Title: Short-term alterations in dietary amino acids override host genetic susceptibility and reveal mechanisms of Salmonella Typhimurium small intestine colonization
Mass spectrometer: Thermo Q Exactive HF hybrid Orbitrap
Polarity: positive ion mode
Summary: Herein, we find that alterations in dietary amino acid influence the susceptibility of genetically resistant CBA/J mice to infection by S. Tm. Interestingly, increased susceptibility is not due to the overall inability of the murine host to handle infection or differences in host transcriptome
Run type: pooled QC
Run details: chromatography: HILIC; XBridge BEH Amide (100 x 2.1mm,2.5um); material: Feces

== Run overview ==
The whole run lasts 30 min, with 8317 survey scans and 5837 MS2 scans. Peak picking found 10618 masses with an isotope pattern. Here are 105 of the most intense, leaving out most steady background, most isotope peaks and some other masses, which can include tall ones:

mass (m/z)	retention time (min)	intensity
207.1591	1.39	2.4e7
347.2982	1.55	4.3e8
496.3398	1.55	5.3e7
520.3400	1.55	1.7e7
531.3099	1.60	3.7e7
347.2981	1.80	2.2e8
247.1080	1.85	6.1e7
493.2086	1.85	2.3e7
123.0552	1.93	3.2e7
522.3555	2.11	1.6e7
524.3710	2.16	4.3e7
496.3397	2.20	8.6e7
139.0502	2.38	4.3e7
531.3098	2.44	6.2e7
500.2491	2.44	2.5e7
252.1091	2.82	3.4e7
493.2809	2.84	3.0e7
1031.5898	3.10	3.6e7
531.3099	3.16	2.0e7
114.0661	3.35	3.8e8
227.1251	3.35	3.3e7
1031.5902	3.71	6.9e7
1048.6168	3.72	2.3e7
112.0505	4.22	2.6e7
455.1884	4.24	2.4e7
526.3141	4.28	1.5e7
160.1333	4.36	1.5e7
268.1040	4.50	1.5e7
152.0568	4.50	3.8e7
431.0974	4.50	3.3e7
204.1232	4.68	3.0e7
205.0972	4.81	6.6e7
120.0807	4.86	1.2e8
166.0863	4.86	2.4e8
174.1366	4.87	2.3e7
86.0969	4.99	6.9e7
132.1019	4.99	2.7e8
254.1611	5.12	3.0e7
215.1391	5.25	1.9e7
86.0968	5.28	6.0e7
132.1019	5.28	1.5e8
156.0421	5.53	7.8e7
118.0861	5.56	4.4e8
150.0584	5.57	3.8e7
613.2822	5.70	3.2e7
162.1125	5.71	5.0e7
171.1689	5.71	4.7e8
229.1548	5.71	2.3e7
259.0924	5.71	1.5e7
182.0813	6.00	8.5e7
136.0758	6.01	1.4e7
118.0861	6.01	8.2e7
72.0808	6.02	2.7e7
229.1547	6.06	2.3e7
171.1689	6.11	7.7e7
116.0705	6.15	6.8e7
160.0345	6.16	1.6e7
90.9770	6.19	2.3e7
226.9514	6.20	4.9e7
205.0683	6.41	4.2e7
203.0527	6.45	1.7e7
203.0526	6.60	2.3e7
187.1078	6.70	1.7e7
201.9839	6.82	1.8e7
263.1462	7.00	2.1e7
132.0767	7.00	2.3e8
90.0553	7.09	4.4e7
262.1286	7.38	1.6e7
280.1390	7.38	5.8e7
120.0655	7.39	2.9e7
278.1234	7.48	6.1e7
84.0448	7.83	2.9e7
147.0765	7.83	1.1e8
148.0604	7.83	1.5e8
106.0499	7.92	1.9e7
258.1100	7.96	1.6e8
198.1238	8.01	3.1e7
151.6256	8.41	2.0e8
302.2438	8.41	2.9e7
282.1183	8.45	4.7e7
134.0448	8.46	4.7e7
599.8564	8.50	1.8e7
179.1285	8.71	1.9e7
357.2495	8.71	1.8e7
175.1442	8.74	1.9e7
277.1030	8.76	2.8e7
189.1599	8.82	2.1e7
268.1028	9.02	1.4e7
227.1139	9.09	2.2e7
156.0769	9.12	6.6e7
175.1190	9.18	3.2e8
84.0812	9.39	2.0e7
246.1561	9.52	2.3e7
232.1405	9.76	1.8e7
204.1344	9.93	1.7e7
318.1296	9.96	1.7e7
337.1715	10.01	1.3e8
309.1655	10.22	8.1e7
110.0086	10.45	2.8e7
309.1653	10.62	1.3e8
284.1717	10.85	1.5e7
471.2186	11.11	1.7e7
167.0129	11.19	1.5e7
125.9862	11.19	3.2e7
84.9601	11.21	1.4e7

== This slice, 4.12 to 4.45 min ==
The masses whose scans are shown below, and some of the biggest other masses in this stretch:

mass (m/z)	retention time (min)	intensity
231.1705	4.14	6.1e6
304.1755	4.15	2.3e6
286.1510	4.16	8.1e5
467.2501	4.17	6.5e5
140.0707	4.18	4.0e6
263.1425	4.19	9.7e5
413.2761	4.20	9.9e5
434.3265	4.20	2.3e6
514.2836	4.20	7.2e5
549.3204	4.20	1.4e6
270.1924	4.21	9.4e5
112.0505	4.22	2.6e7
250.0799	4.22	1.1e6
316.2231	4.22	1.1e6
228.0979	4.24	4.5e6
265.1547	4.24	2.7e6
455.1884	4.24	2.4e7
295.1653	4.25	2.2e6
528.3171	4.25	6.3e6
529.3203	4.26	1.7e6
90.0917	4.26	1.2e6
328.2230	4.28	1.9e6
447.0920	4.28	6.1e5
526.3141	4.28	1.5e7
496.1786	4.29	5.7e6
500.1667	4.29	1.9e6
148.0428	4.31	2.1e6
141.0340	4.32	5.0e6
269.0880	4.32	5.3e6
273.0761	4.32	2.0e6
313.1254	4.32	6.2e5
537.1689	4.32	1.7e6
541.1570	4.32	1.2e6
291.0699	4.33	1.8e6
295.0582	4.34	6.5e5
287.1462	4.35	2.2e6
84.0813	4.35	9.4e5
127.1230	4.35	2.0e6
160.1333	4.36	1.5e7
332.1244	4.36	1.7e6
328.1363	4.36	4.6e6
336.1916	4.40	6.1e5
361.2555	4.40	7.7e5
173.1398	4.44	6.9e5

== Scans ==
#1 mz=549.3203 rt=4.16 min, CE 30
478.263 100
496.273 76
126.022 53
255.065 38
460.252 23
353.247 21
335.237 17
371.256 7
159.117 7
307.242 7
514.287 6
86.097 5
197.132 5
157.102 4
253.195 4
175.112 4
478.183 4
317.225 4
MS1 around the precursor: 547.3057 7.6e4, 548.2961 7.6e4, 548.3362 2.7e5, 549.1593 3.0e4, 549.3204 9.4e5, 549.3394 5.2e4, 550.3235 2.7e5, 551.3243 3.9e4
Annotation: Likely formula C26H45NO8S ([M+NH4]+, ion C26H49N2O8S+). Estimated probability 0.95.
Fragment ions: m/z 86.097 C5H12N+; m/z 126.022 C2H8NO3S+; m/z 157.102 C12H13+; m/z 159.117 C12H15+; m/z 175.112 C12H15O+; m/z 197.132 C15H17+; m/z 253.195 C19H25+; m/z 317.225 C16H33N2O2S+; m/z 460.252 C26H38NO4S+; m/z 478.263 C26H40NO5S+; m/z 496.273 C26H42NO6S+ loss of 2 H2O + NH3
Possible structures for C26H45NO8S [M+NH4]+ (probability): CC(CCC(=O)NCCS(=O)(=O)O)C1CCC2(O)C3C(O)CC4CC(O)CC(O)C4(C)C3CCC12C: 9%; CC(CCC(=O)NCCS(=O)(=O)O)C1CCC2C3C(O)CC4C(O)C(O)CCC4(C)C3CC(O)C12C: 5%; CC(CCC(=O)NCCS(=O)(=O)O)C1CCC2C3C(O)C(O)C4CC(O)C(O)CC4(C)C3CCC12C (in silico): 4%; none of these: 82%

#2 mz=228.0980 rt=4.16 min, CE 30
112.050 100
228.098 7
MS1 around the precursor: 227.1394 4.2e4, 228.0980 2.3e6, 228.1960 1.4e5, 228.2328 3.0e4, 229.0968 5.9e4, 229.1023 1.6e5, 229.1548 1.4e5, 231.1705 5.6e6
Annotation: Likely formula C9H13N3O4 ([M+H]+, ion C9H14N3O4+). Estimated probability 0.99.
Fragment ions: m/z 112.050 C4H6N3O+; m/z 228.098 precursor
Possible structures for C9H13N3O4 [M+H]+ (probability): Deoxycytidine, N=c1ccn(C2CC(O)C(CO)O2)c(O)n1: 45%; O=c1nccc(NC2CC(O)C(CO)O2)[nH]1: 5%; none of these: 50%

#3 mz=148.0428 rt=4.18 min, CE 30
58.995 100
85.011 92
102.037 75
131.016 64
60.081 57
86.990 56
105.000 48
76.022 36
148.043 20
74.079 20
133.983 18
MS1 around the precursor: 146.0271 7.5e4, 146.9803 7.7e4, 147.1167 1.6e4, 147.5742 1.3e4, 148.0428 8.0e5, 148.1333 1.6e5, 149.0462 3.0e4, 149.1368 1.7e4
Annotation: Composition C5H10NO2S+; not identified further. Estimated probability 1.00. Class: Carboxylic acids and derivatives.
Fragment ions: m/z 58.995 C2H3S+ loss of C3H7NO2; m/z 60.081 C3H10N+ loss of C2O2S; m/z 76.022 C2H6NS+ loss of C3H4O2; m/z 85.011 C4H5S+ loss of CH5NO2; m/z 86.990 C3H3OS+ loss of C2H7NO; m/z 102.037 C4H8NS+ loss of CH2O2; m/z 105.000 C3H5O2S+ loss of C2H5N; m/z 131.016 C5H7O2S+ loss of NH3; m/z 148.043 precursor

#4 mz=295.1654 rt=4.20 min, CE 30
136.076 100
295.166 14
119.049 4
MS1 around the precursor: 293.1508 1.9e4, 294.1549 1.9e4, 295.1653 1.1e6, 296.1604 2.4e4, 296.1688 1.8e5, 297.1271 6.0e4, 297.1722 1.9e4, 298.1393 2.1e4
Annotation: [M+H]+ of C15H22N2O4: H-Tyr-Leu-OH, CC(C)CC(NC(=O)C(N)Cc1ccc(O)cc1)C(=O)O, or an isomer much like it. Estimated probability 0.94. Class: Carboxylic acids and derivatives.
Fragment ions: m/z 119.049 C8H7O+; m/z 136.076 C8H10NO+; m/z 295.166 precursor
Possible structures for C15H22N2O4 [M+H]+ (probability): H-Tyr-Leu-OH, CC(C)CC(NC(=O)C(N)Cc1ccc(O)cc1)C(=O)O: 40%; H-Tyr-Ile-OH, CCC(C)C(NC(=O)C(N)Cc1ccc(O)cc1)C(=O)O: 9%; none of these: 51%

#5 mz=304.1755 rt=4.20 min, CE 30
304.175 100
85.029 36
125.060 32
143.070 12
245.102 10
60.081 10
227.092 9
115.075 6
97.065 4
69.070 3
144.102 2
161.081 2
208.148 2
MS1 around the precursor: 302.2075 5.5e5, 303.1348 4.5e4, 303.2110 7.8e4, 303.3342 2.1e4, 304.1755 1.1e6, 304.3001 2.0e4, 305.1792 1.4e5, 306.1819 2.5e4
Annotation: [M+H]+ of CAR 7:1;O2, C14H25NO6 (rule-based lipid annotation). Only the carbons, unsaturation and extra oxygens of the chain are known.
Fragment ions: m/z 60.081 C3H10N+; m/z 69.070 C5H9+; m/z 85.029 C4H5O2+; m/z 97.065 C6H9O+; m/z 115.075 C6H11O2+; m/z 125.060 C7H9O2+; m/z 143.070 C7H11O3+; m/z 144.102 C7H14NO2+; m/z 161.081 C7H13O4+; m/z 227.092 C11H15O5+; m/z 245.102 C11H17O6+ loss of C3H9N; m/z 304.175 precursor

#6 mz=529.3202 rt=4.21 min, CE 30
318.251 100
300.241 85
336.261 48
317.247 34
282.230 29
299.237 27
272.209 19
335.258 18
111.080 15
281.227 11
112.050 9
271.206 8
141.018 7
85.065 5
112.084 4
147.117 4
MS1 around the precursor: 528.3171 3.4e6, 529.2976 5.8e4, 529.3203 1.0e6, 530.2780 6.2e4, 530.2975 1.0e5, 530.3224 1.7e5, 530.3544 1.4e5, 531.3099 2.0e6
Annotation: Low-mass fragments fit 141.018 C6H5O4+, 112.050 C4H6N3O+, 111.080 C7H11O+.

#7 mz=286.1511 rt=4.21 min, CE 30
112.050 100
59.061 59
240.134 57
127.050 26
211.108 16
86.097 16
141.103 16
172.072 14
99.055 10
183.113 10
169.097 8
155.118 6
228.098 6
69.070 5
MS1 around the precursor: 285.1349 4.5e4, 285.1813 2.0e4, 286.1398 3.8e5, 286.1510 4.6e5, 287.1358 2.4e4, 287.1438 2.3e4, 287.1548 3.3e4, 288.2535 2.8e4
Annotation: Ion formula probably C11H20N5O4+. Estimated probability 0.84.
Fragment ions: m/z 59.061 C2H7N2+; m/z 69.070 C5H9+; m/z 86.097 C5H12N+; m/z 99.055 C4H7N2O+; m/z 112.050 C4H6N3O+; m/z 127.050 C5H7N2O2+; m/z 141.103 C7H13N2O+; m/z 155.118 C8H15N2O+; m/z 169.097 C8H13N2O2+; m/z 172.072 C6H10N3O3+; m/z 183.113 C9H15N2O2+; m/z 211.108 C10H15N2O3+ loss of CH5N3O; m/z 228.098 C9H14N3O4+ loss of C2H6N2

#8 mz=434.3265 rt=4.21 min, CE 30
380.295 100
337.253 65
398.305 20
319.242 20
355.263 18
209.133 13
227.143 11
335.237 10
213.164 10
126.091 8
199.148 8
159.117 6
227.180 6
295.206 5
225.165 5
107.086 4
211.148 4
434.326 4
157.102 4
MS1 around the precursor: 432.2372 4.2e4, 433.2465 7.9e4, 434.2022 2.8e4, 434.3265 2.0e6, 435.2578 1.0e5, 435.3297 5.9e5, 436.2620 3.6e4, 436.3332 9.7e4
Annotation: Composition C26H44NO4+; not identified further. Estimated probability 0.93.
Fragment ions: m/z 107.086 C8H11+; m/z 126.091 C7H12NO+; m/z 157.102 C12H13+; m/z 159.117 C12H15+; m/z 199.148 C15H19+; m/z 209.133 C16H17+; m/z 211.148 C16H19+; m/z 213.164 C16H21+; m/z 225.165 C17H21+; m/z 227.143 C16H19O+; m/z 227.180 C17H23+; m/z 319.242 C24H31+; m/z 335.237 C24H31O+; m/z 337.253 C24H33O+; m/z 355.263 C24H35O2+; m/z 380.295 C26H38NO+ loss of 3 H2O; m/z 398.305 C26H40NO2+ loss of 2 H2O; m/z 434.326 precursor

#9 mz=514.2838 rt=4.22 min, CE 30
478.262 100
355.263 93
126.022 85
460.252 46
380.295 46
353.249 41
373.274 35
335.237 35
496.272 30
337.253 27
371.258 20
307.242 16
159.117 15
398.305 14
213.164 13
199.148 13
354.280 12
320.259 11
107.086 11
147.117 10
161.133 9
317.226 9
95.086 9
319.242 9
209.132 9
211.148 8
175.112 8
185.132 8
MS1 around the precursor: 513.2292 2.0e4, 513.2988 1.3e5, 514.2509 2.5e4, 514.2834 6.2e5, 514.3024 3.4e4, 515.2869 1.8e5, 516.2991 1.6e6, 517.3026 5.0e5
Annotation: Composition C26H44NO7S+; not identified further. Estimated probability 0.95. Class: Steroids and steroid derivatives.
Fragment ions: m/z 95.086 C7H11+; m/z 107.086 C8H11+; m/z 126.022 C2H8NO3S+; m/z 147.117 C11H15+; m/z 159.117 C12H15+; m/z 161.133 C12H17+; m/z 175.112 C12H15O+; m/z 185.132 C14H17+; m/z 199.148 C15H19+; m/z 209.132 C16H17+; m/z 211.148 C16H19+; m/z 213.164 C16H21+; m/z 307.242 C23H31+; m/z 317.226 C24H29+; m/z 319.242 C24H31+; m/z 320.259 C20H34NO2+; m/z 335.237 C24H31O+; m/z 337.253 C24H33O+; m/z 353.249 C24H33O2+; m/z 354.280 C24H36NO+; m/z 355.263 C24H35O2+; m/z 371.258 C24H35O3+; m/z 373.274 C24H37O3+; m/z 460.252 C26H38NO4S+ loss of 3 H2O; m/z 478.262 C26H40NO5S+ loss of 2 H2O; m/z 496.272 C26H42NO6S+ loss of H2O

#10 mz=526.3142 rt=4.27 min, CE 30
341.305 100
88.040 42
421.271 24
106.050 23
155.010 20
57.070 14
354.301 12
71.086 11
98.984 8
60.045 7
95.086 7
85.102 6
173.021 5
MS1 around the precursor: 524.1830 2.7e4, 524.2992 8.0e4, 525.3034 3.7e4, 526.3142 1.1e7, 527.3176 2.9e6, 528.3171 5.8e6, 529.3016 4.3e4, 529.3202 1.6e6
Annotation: Tentatively the lipid LPS 18:0 (C24H48NO9P, [M+H]+). Estimated probability 0.70.
Fragment ions: m/z 57.070 C4H9+; m/z 60.045 C2H6NO+; m/z 71.086 C5H11+; m/z 85.102 C6H13+; m/z 88.040 C3H6NO2+; m/z 95.086 C7H11+; m/z 98.984 H4O4P+; m/z 106.050 C3H8NO3+; m/z 155.010 C3H8O5P+; m/z 173.021 C3H10O6P+; m/z 341.305 C21H41O3+; m/z 354.301 C21H40NO3+; m/z 421.271 C21H42O6P+

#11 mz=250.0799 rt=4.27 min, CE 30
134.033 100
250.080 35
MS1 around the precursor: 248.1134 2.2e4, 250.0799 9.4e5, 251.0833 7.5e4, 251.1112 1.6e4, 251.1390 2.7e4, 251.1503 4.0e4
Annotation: Elutes with scan 2, and the two masses fit one molecule, C9H13N3O4, as [M+H]+ there and [M+Na]+ here. That would make the ion C9H13N3NaO4+.
Fragment ions: m/z 134.033 C4H5N3NaO+; m/z 250.080 precursor
Possible structures for C9H13N3O4 [M+Na]+ (probability): Deoxycytidine, N=c1ccn(C2CC(O)C(CO)O2)c(O)n1: 28%; Nc1ccn(C2OC(CO)CC2O)c(=O)n1: 3%; none of these: 69%

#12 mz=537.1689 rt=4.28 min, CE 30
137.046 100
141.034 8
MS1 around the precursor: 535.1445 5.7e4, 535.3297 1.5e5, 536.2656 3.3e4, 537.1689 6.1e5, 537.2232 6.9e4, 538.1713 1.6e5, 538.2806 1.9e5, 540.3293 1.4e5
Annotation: Composition C20H25N8O10+; not identified further. This scan alone may not settle the call. Estimated probability 0.97.
Fragment ions: m/z 137.046 C5H5N4O+

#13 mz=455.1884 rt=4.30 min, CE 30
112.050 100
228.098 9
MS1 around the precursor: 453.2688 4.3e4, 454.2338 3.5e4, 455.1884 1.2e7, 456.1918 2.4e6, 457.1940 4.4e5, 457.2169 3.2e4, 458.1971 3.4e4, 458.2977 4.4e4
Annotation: Comes out with scan 2, and the two masses fit one molecule, C9H13N3O4, as [M+H]+ there and [2M+H]+ here. That would make the ion C18H27N6O8+.
Fragment ions: m/z 112.050 C4H6N3O+; m/z 228.098 C9H14N3O4+

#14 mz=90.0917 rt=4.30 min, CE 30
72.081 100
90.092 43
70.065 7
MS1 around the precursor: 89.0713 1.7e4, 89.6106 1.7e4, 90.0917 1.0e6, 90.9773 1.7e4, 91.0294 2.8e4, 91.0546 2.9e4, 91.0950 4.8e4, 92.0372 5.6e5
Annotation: [M+H]+ of C4H11NO, probably Dimethylethanolamine, CN(C)CCO. Estimated probability 0.77. Class: Organonitrogen compounds.
Fragment ions: m/z 72.081 C4H10N+ loss of H2O; m/z 90.092 precursor
Possible structures for C4H11NO [M+H]+ (probability): Dimethylethanolamine, CN(C)CCO: 77%; none of these: 23%

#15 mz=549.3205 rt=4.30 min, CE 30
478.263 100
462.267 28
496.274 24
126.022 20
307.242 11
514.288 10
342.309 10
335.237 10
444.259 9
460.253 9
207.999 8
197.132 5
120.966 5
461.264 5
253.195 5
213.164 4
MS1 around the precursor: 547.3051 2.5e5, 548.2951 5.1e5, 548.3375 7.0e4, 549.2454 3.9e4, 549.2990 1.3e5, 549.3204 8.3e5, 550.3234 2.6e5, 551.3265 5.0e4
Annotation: Likely formula C26H45NO8S ([M+NH4]+, ion C26H49N2O8S+). Estimated probability 0.91. Class: Steroids and steroid derivatives.
Fragment ions: m/z 126.022 C2H8NO3S+; m/z 197.132 C15H17+; m/z 213.164 C16H21+; m/z 253.195 C19H25+; m/z 444.259 C22H38NO8+; m/z 460.253 C26H38NO4S+; m/z 478.263 C26H40NO5S+; m/z 496.274 C26H42NO6S+ loss of 2 H2O + NH3
Possible structures for C26H45NO8S [M+NH4]+ (probability): CC(CC(O)C(=O)NCCS(=O)(=O)O)C1CCC2C3C(O)CC4CC(O)CCC4(C)C3CC(O)C12C: 27%; CC(CC(O)C(=O)NCCS(=O)(=O)O)C1CC(O)C2C3C(O)CC4CC(O)CCC4(C)C3CCC12C: 6%; none of these: 67%

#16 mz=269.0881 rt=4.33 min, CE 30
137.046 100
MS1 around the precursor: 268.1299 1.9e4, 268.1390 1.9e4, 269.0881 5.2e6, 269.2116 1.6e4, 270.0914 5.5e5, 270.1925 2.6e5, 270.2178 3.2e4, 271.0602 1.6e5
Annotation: [M+H]+ of C10H12N4O5, probably Inosine, O=c1nc[nH]c2c1ncn2C1OC(CO)C(O)C1O. Estimated probability 0.75. Class: Purine nucleosides. This scan alone may not settle the call.
Fragment ions: m/z 137.046 C5H5N4O+
Possible structures for C10H12N4O5 [M+H]+ (probability): Inosine, O=c1nc[nH]c2c1ncn2C1OC(CO)C(O)C1O: 75%; Allopurinol riboside, OCC1OC(n2ncc3c(O)ncnc32)C(O)C1O: 3%; none of these: 22%

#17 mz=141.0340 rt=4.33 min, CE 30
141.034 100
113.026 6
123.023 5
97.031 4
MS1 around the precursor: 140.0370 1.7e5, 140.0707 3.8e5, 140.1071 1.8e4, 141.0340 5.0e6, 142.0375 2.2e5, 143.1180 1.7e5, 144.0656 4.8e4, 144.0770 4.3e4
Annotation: Reads as aluminium adduct ion (AlC2H10O5+). Estimated probability 0.57.

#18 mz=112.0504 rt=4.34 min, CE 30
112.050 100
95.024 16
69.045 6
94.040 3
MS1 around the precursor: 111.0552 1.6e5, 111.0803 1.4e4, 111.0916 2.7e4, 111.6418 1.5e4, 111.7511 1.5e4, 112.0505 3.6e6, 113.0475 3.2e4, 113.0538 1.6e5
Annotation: Composition C4H6N3O+; not identified further. May be an in-source fragment. Estimated probability 1.00.
Fragment ions: m/z 69.045 C3H5N2+ loss of HNCO; m/z 94.040 C4H4N3+ loss of H2O; m/z 95.024 C4H3N2O+ loss of NH3; m/z 112.050 precursor

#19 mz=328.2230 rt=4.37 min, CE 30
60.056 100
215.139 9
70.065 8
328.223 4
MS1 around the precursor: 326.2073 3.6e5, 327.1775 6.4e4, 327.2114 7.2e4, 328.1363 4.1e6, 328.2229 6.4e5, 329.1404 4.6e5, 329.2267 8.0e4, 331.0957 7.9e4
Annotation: Ion formula probably C16H30N3O4+. Estimated probability 0.89. The spectrum may be mixed.
Fragment ions: m/z 70.065 C4H8N+; m/z 215.139 C10H19N2O3+; m/z 328.223 precursor

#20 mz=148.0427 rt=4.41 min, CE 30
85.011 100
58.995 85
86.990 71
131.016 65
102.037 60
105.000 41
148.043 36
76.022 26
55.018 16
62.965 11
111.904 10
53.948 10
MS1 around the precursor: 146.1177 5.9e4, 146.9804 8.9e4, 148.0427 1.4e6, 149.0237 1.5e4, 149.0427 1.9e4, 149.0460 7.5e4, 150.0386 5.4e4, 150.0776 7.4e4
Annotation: Composition C5H10NO2S+; not identified further. Estimated probability 1.00.
Fragment ions: m/z 55.018 C3H3O+ loss of C2H7NOS; m/z 58.995 C2H3S+ loss of C3H7NO2; m/z 76.022 C2H6NS+ loss of C3H4O2; m/z 85.011 C4H5S+ loss of CH5NO2; m/z 86.990 C3H3OS+ loss of C2H7NO; m/z 102.037 C4H8NS+ loss of CH2O2; m/z 105.000 C3H5O2S+ loss of C2H5N; m/z 131.016 C5H7O2S+ loss of NH3; m/z 148.043 precursor

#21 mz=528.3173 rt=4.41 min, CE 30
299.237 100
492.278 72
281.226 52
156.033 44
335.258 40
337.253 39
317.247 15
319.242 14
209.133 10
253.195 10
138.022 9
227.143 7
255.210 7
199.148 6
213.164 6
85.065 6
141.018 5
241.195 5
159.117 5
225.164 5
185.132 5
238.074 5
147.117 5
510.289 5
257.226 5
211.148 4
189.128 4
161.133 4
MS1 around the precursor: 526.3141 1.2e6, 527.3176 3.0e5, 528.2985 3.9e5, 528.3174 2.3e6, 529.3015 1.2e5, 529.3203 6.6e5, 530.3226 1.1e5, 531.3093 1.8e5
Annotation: Ion formula probably C27H46NO9+. This spectrum alone may not be enough to confirm it. Estimated probability 0.68.
Fragment ions: m/z 85.065 C5H9O+; m/z 141.018 C6H5O4+; m/z 147.117 C11H15+; m/z 159.117 C12H15+; m/z 161.133 C12H17+; m/z 185.132 C14H17+; m/z 189.128 C13H17O+; m/z 199.148 C15H19+; m/z 209.133 C16H17+; m/z 211.148 C16H19+; m/z 213.164 C16H21+; m/z 225.164 C17H21+; m/z 227.143 C16H19O+; m/z 241.195 C18H25+; m/z 253.195 C19H25+; m/z 255.210 C19H27+; m/z 257.226 C19H29+; m/z 281.226 C21H29+; m/z 299.237 C21H31O+; m/z 317.247 C21H33O2+; m/z 319.242 C24H31+; m/z 335.258 C21H35O3+; m/z 337.253 C24H33O+
Possible structures for C27H42O9 [M+NH4]+ (probability): 17alpha-hydroxypregnanolone glucuronide, CC(=O)C1(O)CCC2C3CCC4CC(OC5OC(C(=O)O)C(O)C(O)C5O)CCC4(C)C3CCC21C: 14%; none of these: 86%

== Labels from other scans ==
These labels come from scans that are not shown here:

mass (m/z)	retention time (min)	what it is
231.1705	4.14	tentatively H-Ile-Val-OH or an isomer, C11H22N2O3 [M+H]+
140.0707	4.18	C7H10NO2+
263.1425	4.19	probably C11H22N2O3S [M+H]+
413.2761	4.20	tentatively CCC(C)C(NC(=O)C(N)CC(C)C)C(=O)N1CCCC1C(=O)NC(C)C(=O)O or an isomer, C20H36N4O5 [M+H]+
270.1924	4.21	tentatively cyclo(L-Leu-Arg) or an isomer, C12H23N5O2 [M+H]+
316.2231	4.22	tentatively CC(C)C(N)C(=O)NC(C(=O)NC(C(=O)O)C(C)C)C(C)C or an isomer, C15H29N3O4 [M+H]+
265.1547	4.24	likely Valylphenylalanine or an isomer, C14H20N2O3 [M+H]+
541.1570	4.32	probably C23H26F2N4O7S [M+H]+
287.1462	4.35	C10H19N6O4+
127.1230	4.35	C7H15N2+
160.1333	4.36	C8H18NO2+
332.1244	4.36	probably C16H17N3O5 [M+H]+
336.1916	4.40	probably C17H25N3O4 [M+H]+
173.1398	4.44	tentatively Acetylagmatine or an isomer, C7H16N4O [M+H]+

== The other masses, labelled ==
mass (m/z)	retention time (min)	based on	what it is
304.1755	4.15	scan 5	CAR 7:1;O2, C14H25NO6 [M+H]+
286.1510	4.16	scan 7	tentatively C11H20N5O4+
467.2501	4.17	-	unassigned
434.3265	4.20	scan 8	C26H44NO4+
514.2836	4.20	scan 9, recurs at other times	C26H44NO7S+ (perhaps background, or a peak's tail)
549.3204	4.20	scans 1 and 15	probably C26H45NO8S [M+NH4]+
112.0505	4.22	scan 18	C4H6N3O+
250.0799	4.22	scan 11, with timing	probably [M+Na]+ of the molecule that gives 228.0979 (C9H13N3O4)
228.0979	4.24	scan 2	probably C9H13N3O4 [M+H]+
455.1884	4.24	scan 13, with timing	probably [2M+H]+ of the molecule that gives 228.0979 (C9H13N3O4)
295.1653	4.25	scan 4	H-Tyr-Leu-OH or an isomer, C15H22N2O4 [M+H]+
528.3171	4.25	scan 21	tentatively C27H46NO9+
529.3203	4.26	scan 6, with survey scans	probably an isotope peak of 526.3141
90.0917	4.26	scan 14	likely Dimethylethanolamine, C4H11NO [M+H]+
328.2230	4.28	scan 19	tentatively C16H30N3O4+ (the spectrum may be mixed)
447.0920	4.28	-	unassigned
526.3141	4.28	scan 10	tentatively LPS 18:0, C24H48NO9P [M+H]+
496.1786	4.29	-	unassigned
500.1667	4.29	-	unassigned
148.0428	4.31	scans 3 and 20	C5H10NO2S+
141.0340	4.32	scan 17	probably an aluminium adduct ion
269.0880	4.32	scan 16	likely Inosine, C10H12N4O5 [M+H]+
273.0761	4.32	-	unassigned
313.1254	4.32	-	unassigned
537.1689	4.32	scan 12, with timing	probably [2M+H]+ of the molecule that gives 269.0880 (likely Inosine)
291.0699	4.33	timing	probably [M+Na]+ of the molecule that gives 269.0880 (likely Inosine)
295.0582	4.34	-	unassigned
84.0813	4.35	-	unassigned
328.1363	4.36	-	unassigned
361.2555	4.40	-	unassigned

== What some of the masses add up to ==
- At 4.24 min, 3 masses probably come from one molecule, C9H13N3O4: 228.0979 [M+H]+, 250.0799 [M+Na]+ and 455.1884 [2M+H]+.
- At 4.32 min, 3 masses probably come from one molecule, likely Inosine (C10H12N4O5): 269.0880 [M+H]+, 291.0699 [M+Na]+ and 537.1689 [2M+H]+.